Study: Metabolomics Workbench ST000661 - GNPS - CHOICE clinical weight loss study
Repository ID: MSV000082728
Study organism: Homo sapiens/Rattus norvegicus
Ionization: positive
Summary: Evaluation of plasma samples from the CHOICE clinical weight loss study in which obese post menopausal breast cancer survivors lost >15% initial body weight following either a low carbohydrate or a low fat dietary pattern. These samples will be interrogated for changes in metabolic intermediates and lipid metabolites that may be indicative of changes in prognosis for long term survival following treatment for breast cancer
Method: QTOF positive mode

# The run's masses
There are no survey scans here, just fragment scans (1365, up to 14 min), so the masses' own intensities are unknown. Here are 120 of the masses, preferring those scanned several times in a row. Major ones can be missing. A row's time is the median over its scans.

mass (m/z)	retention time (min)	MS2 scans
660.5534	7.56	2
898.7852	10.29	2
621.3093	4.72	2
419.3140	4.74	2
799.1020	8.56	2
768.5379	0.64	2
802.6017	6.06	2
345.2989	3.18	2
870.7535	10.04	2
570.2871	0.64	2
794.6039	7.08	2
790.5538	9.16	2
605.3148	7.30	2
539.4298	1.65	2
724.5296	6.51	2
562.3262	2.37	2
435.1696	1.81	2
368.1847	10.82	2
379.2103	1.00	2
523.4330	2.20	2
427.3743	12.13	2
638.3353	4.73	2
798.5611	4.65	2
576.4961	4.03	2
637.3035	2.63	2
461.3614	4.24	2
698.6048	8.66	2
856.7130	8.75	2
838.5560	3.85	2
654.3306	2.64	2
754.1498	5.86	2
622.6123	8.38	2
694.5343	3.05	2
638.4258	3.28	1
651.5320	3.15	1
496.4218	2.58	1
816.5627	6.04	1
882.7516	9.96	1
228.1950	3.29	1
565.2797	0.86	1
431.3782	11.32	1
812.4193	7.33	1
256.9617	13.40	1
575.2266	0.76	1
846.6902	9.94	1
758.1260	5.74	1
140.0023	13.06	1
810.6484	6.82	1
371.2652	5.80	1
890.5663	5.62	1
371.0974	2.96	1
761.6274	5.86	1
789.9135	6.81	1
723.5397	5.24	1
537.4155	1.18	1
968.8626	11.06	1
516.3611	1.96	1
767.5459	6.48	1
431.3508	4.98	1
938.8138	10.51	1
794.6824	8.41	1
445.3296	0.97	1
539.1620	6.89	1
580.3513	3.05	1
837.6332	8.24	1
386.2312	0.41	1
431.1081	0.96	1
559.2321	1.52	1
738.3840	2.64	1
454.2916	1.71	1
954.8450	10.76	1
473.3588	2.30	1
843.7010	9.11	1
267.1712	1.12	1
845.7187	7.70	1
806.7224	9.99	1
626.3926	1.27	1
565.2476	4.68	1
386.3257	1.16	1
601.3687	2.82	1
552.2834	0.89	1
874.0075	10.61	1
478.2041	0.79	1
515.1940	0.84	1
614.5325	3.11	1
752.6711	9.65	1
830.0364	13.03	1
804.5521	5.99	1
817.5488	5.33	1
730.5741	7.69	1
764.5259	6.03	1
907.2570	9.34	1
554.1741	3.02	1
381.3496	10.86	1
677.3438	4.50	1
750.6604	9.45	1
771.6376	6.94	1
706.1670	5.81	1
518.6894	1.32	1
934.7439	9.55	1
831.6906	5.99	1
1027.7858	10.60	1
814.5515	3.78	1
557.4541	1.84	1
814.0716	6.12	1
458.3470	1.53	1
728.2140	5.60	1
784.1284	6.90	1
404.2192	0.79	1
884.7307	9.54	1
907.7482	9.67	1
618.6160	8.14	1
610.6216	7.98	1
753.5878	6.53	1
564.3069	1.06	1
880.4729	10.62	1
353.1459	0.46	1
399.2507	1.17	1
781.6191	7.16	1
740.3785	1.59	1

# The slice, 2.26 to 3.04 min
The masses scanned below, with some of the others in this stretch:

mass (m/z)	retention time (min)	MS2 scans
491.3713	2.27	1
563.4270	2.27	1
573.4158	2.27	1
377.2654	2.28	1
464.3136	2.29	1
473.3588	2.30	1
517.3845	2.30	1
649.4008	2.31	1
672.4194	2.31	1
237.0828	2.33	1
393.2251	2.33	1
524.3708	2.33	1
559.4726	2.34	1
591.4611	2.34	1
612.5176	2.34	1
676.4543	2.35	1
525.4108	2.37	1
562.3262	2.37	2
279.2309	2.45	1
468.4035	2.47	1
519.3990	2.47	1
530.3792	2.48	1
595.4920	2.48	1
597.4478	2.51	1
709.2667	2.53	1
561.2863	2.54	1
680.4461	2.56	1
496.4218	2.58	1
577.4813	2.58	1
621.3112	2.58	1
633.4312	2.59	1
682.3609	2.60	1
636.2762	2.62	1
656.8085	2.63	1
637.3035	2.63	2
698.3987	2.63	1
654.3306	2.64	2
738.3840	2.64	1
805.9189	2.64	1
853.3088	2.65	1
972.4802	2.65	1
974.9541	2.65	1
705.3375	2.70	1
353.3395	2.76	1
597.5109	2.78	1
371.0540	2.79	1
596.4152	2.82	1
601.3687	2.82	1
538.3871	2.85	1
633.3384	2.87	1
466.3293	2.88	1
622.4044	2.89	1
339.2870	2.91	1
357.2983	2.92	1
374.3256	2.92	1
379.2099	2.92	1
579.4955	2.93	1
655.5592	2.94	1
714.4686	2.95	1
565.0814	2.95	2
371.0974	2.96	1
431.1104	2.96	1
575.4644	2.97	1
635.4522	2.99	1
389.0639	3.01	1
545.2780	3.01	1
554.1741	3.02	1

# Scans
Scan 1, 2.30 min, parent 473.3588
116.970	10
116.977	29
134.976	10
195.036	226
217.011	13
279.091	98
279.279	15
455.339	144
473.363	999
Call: Best ion formula, uncertain: C28H50NaO4+. This ion alone may not settle the call.

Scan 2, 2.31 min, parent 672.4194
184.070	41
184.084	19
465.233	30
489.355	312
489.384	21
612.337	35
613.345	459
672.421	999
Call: Best ion formula, uncertain: C33H64NNaO9P+. Confidence 0.65.
Fragment ions:
  672.421 C33H64NNaO9P+ (precursor)
  613.345 C30H55NaO9P+ (C3H9N lost)

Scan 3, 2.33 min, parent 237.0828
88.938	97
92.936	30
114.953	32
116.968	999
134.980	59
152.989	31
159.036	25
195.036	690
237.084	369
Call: Likely inorganic or metal-containing ion. Confidence 0.93.

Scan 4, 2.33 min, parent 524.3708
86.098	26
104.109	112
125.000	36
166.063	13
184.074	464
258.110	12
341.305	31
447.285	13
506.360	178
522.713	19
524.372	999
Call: LPC 18:0, C26H54NO7P, [M+H]+; lysophosphatidylcholine by its class-specific fragments.
Fragment ions:
  524.372 C26H55NO7P+ (precursor)
  506.360 C26H53NO6P+ (H2O lost)
  341.305 C21H41O3+
  184.074 C5H15NO4P+
  125.000 C2H6O4P+

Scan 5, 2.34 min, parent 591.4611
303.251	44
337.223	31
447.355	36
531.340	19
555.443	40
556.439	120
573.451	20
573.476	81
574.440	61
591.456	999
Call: Mass differences fit H2O to 573.451, 2 H2O to 555.443. No confident formula. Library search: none.

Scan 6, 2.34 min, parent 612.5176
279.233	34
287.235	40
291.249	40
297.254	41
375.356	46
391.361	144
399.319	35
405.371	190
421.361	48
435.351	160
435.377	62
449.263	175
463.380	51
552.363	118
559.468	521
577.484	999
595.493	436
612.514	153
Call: Best ion formula, uncertain: C36H70NO6+. This ion alone may not settle the call. Confidence 0.70.
Fragment ions:
  612.514 C36H70NO6+ (precursor)
  595.493 C36H67O6+ (NH3 lost)
  577.484 C36H65O5+ (H2O + NH3 lost)

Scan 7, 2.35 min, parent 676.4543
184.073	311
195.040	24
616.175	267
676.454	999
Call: Best ion formula, uncertain: C35H67NO9P+. Confidence 0.59.
Fragment ions:
  676.454 C35H67NO9P+ (precursor)
  184.073 C5H15NO4P+

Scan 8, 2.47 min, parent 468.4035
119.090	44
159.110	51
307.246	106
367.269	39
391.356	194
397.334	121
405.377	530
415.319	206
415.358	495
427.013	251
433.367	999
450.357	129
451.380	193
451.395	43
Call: Best ion formula, uncertain: C28H54NO4+. Confidence 0.63.
Fragment ions:
  451.380 C28H51O4+ (NH3 lost)
  433.367 C28H49O3+ (H2O + NH3 lost)
  415.358 C28H47O2+ (2 H2O + NH3 lost)
  391.356 C26H47O2+ (C2H7NO2 lost)

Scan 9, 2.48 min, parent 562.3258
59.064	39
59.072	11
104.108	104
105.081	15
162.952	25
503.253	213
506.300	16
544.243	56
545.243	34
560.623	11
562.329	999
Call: Appears at about the same time as scan 4, and together they fit one molecule, C26H54NO7P, as [M+H]+ there and [M+K]+ here. A weak lead: LPC 18:0, C26H54NO7P, [M+K]+. Confidence 0.64.
Fragment ions:
  562.329 C26H54KNO7P+ (precursor)
  506.300 C23H50KNO6P+ (C3H4O lost)
  503.253 C23H45KO7P+ (C3H9N lost)
  104.108 C5H14NO+

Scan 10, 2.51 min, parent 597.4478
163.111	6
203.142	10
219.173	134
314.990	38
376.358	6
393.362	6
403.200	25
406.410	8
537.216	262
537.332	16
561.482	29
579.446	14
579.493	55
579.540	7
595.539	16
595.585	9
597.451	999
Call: Best ion formula, uncertain: C36H62NaO5+. This ion alone may not settle the call.

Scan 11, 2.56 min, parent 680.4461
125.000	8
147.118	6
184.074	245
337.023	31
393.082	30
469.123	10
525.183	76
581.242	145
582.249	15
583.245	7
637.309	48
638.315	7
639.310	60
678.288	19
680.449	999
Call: Best ion formula, uncertain: C34H67NO10P+.

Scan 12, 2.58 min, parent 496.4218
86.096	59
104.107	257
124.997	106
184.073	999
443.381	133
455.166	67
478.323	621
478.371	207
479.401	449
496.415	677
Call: By mass alone: 104.107 C5H14NO+, 86.096 C5H12N+. No confident formula. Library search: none.

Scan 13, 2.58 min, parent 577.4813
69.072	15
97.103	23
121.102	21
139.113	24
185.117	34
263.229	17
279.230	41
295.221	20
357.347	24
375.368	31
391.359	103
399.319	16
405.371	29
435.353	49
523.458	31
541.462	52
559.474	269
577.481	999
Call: C36H65O5+; most likely C36H64O5 as [M+H]+. No structure assigned. Confidence 0.78.
Fragment ions:
  577.481 C36H65O5+ (precursor)
  559.474 C36H63O4+ (H2O lost)
  541.462 C36H61O3+ (2 H2O lost)
  405.371 C27H49O2+
  391.359 C26H47O2+
  185.117 C10H17O3+
  121.102 C9H13+

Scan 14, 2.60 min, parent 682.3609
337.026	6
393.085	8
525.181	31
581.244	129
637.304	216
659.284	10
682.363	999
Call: Mass differences fit C2H7N to 637.304. Ranked ion formulas (unconfirmed): C35H56NO10S+, score 0.39. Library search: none.

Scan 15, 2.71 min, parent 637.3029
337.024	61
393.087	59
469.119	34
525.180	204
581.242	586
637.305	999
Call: Best ion formula, uncertain: C33H51O8P2+. This ion alone may not settle the call. Confidence 0.76.
Fragment ions:
  637.305 C33H51O8P2+ (precursor)
  581.242 C29H43O8P2+ (C4H8 lost)
  525.180 C25H35O8P2+
  469.119 C21H27O8P2+
  393.087 C15H23O8P2+
  337.024 C11H15O8P2+

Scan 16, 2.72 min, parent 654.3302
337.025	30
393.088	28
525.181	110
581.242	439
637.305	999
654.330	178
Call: [M+NH4]+ of C33H50O8P2; best candidate, uncertain: CC(C)(C)c1ccc(OP2(=O)OCC3(CO2)COP(=O)(Oc2ccc(C(C)(C)C)cc2C(C)(C)C)OC3)c(C(C)(C)C)c1. Confidence 0.63.
Fragment ions:
  654.330 C33H54NO8P2+ (precursor)
  637.305 C33H51O8P2+ (NH3 lost)
  581.242 C29H43O8P2+ (C4H11N lost)
  525.181 C25H35O8P2+
Candidates for C33H50O8P2 [M+NH4]+, with the chance of each:
  CC(C)(C)c1ccc(OP2(=O)OCC3(CO2)COP(=O)(Oc2ccc(C(C)(C)C)cc2C(C)(C)C)OC3)c(C(C)(C)C)c1, p=63%
  something else, p=37%

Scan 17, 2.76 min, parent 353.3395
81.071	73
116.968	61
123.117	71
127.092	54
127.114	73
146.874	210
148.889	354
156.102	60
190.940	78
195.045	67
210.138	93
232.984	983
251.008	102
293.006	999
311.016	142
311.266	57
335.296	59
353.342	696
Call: By mass alone: 123.117 C9H15+, 81.071 C6H9+. No confident formula. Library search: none.

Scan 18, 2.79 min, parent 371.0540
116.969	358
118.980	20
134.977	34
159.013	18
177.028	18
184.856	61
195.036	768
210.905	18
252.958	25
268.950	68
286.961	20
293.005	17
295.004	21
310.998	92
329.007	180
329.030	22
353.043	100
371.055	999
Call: Likely metal adduct ion. Confidence 0.78.

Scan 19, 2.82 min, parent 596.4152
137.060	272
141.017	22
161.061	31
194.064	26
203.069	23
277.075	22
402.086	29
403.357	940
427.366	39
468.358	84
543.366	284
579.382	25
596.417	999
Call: C33H58NO8+; most likely C33H54O8 as [M+NH4]+. No structure assigned. Confidence 0.94.
Fragment ions:
  596.417 C33H58NO8+ (precursor)
  543.366 C33H51O6+ (2 H2O + NH3 lost)
  403.357 C27H47O2+
  137.060 C8H9O2+

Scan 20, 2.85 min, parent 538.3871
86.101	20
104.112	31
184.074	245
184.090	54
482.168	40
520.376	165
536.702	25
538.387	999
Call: Probably LPC 19:0, C27H56NO7P, as [M+H]+. Confidence 0.74.
Fragment ions:
  538.387 C27H57NO7P+ (precursor)
  520.376 C27H55NO6P+ (H2O lost)
  184.074 C5H15NO4P+

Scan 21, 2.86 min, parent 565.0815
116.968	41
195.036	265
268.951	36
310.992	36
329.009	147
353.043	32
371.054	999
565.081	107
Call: Ranked ion formulas (unconfirmed): C16H27N2O16P2+, score 0.44. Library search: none.

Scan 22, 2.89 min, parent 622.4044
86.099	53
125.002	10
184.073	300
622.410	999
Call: C31H61NO9P+; most likely C31H61NO9P as [M]+. No structure assigned. Confidence 0.96.
Fragment ions:
  622.410 C31H61NO9P+ (precursor)
  184.073 C5H15NO4P+

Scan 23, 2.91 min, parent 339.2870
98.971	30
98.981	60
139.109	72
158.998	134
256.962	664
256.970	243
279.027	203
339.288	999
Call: Best ion formula, uncertain: C21H39O3+. A better scan would help confirm this. Some main peaks are unassigned, so the spectrum may be mixed.

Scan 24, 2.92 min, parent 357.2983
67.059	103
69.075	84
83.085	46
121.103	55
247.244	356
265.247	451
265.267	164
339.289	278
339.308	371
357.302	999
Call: Composition C21H41O4+; not identified further.

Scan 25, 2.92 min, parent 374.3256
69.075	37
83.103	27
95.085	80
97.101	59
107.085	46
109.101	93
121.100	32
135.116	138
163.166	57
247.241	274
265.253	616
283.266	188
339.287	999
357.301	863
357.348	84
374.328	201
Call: Composition C21H44NO4+; not identified further. This ion alone may not settle the call.

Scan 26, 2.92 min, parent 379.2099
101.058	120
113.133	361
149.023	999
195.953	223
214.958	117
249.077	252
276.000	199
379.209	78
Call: C21H31O6+; most likely C21H30O6 as [M+H]+. No structure assigned. A better scan would help confirm this. Confidence 0.81.
Fragment ions:
  379.209 C21H31O6+ (precursor)
  249.077 C13H13O5+
  149.023 C8H5O3+
  113.133 C8H17+

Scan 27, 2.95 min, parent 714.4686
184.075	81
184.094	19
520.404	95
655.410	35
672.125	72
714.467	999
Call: C38H69NO9P+; most likely C38H68NO9P as [M+H]+. No structure assigned. Confidence 0.78.
Fragment ions:
  714.467 C38H69NO9P+ (precursor)
  520.404 C32H57O3P+•
  184.075 C12H10NO+

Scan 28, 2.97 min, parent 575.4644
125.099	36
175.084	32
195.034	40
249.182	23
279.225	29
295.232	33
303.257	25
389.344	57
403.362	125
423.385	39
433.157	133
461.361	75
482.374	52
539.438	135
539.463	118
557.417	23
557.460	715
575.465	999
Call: Best ion formula, uncertain: C36H63O5+. Confidence 0.73.
Fragment ions:
  575.465 C36H63O5+ (precursor)
  557.460 C36H61O4+ (H2O lost)
  461.361 C29H49O4+
  423.385 C27H51O3+

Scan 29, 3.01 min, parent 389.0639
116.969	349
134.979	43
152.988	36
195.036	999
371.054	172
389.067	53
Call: Possibly a dimer of the ion at 195.036. Mass differences fit H2O to 371.054. No confident formula. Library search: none.

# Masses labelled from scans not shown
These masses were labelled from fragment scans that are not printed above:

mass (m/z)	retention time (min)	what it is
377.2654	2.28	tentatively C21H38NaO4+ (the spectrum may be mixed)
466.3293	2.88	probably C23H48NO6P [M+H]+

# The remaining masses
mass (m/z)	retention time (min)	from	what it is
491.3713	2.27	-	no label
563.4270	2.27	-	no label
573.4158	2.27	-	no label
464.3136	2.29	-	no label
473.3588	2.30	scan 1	tentatively C28H50NaO4+
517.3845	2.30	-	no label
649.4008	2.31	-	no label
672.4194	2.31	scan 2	tentatively C33H64NNaO9P+
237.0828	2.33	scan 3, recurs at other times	probably an inorganic or metal-containing ion (perhaps background, or a peak's tail)
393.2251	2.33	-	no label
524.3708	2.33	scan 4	LPC 18:0, C26H54NO7P [M+H]+
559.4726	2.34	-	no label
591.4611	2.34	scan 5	no label
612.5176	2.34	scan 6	tentatively C36H70NO6+
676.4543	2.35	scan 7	tentatively C35H67NO9P+
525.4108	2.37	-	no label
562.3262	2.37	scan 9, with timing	probably [M+K]+ of the molecule that gives 524.3708 (LPC 18:0)
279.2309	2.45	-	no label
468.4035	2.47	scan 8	tentatively C28H54NO4+
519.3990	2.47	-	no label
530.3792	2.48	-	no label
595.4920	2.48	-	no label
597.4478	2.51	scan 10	tentatively C36H62NaO5+
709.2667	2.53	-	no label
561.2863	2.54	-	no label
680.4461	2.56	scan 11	tentatively C34H67NO10P+
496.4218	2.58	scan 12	no label
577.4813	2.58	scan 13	probably C36H64O5 [M+H]+
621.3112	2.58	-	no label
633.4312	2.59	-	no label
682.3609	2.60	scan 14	no label
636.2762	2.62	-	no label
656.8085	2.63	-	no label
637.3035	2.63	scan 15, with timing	probably [M+H]+ of the molecule that gives 654.3306 (C33H50O8P2), usually a lab contaminant
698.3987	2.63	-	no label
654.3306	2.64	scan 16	tentatively CC(C)(C)c1ccc(OP2(=O)OCC3(CO2)COP(=O)(Oc2ccc(C(C)(C)C)cc2C(C)(C)C)OC3)c(C(C)(C)C)c1, C33H50O8P2 [M+NH4]+, usually a lab contaminant
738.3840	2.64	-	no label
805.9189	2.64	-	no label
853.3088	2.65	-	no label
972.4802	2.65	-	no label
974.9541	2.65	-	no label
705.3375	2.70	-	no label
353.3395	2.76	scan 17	no label
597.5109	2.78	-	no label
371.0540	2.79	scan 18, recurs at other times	probably a metal adduct ion (perhaps background, or a peak's tail)
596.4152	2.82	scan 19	probably C33H54O8 [M+NH4]+
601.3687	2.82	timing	probably [M+Na]+ of the molecule that gives 596.4152 (C33H54O8)
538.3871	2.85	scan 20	likely LPC 19:0, C27H56NO7P [M+H]+, often an added standard
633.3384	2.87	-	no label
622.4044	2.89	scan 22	probably C31H61NO9P [M]+
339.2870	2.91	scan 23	tentatively C21H39O3+ (the spectrum may be mixed)
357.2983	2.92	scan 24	probably C21H41O4+
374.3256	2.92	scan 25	probably C21H44NO4+
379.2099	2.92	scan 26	probably C21H30O6 [M+H]+
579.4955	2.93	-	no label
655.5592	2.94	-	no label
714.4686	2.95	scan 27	probably C38H68NO9P [M+H]+
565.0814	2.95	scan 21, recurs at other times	no label (perhaps background, or a peak's tail)
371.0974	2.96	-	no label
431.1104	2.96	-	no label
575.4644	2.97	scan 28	tentatively C36H63O5+
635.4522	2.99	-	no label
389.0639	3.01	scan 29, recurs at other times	no label (perhaps background, or a peak's tail)
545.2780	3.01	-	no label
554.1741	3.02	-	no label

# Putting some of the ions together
- At 2.33 min, 2 masses probably come from one molecule, LPC 18:0 (C26H54NO7P): 524.3708 [M+H]+ and 562.3262 [M+K]+.
- At 2.64 min, 2 masses probably come from one molecule, tentatively CC(C)(C)c1ccc(OP2(=O)OCC3(CO2)COP(=O)(Oc2ccc(C(C)(C)C)cc2C(C)(C)C)OC3)c(C(C)(C)C)c1 (C33H50O8P2), usually a lab contaminant: 654.3306 [M+NH4]+ and 637.3035 [M+H]+.
- At 2.82 min, 2 masses probably come from one molecule, C33H54O8: 596.4152 [M+NH4]+ and 601.3687 [M+Na]+.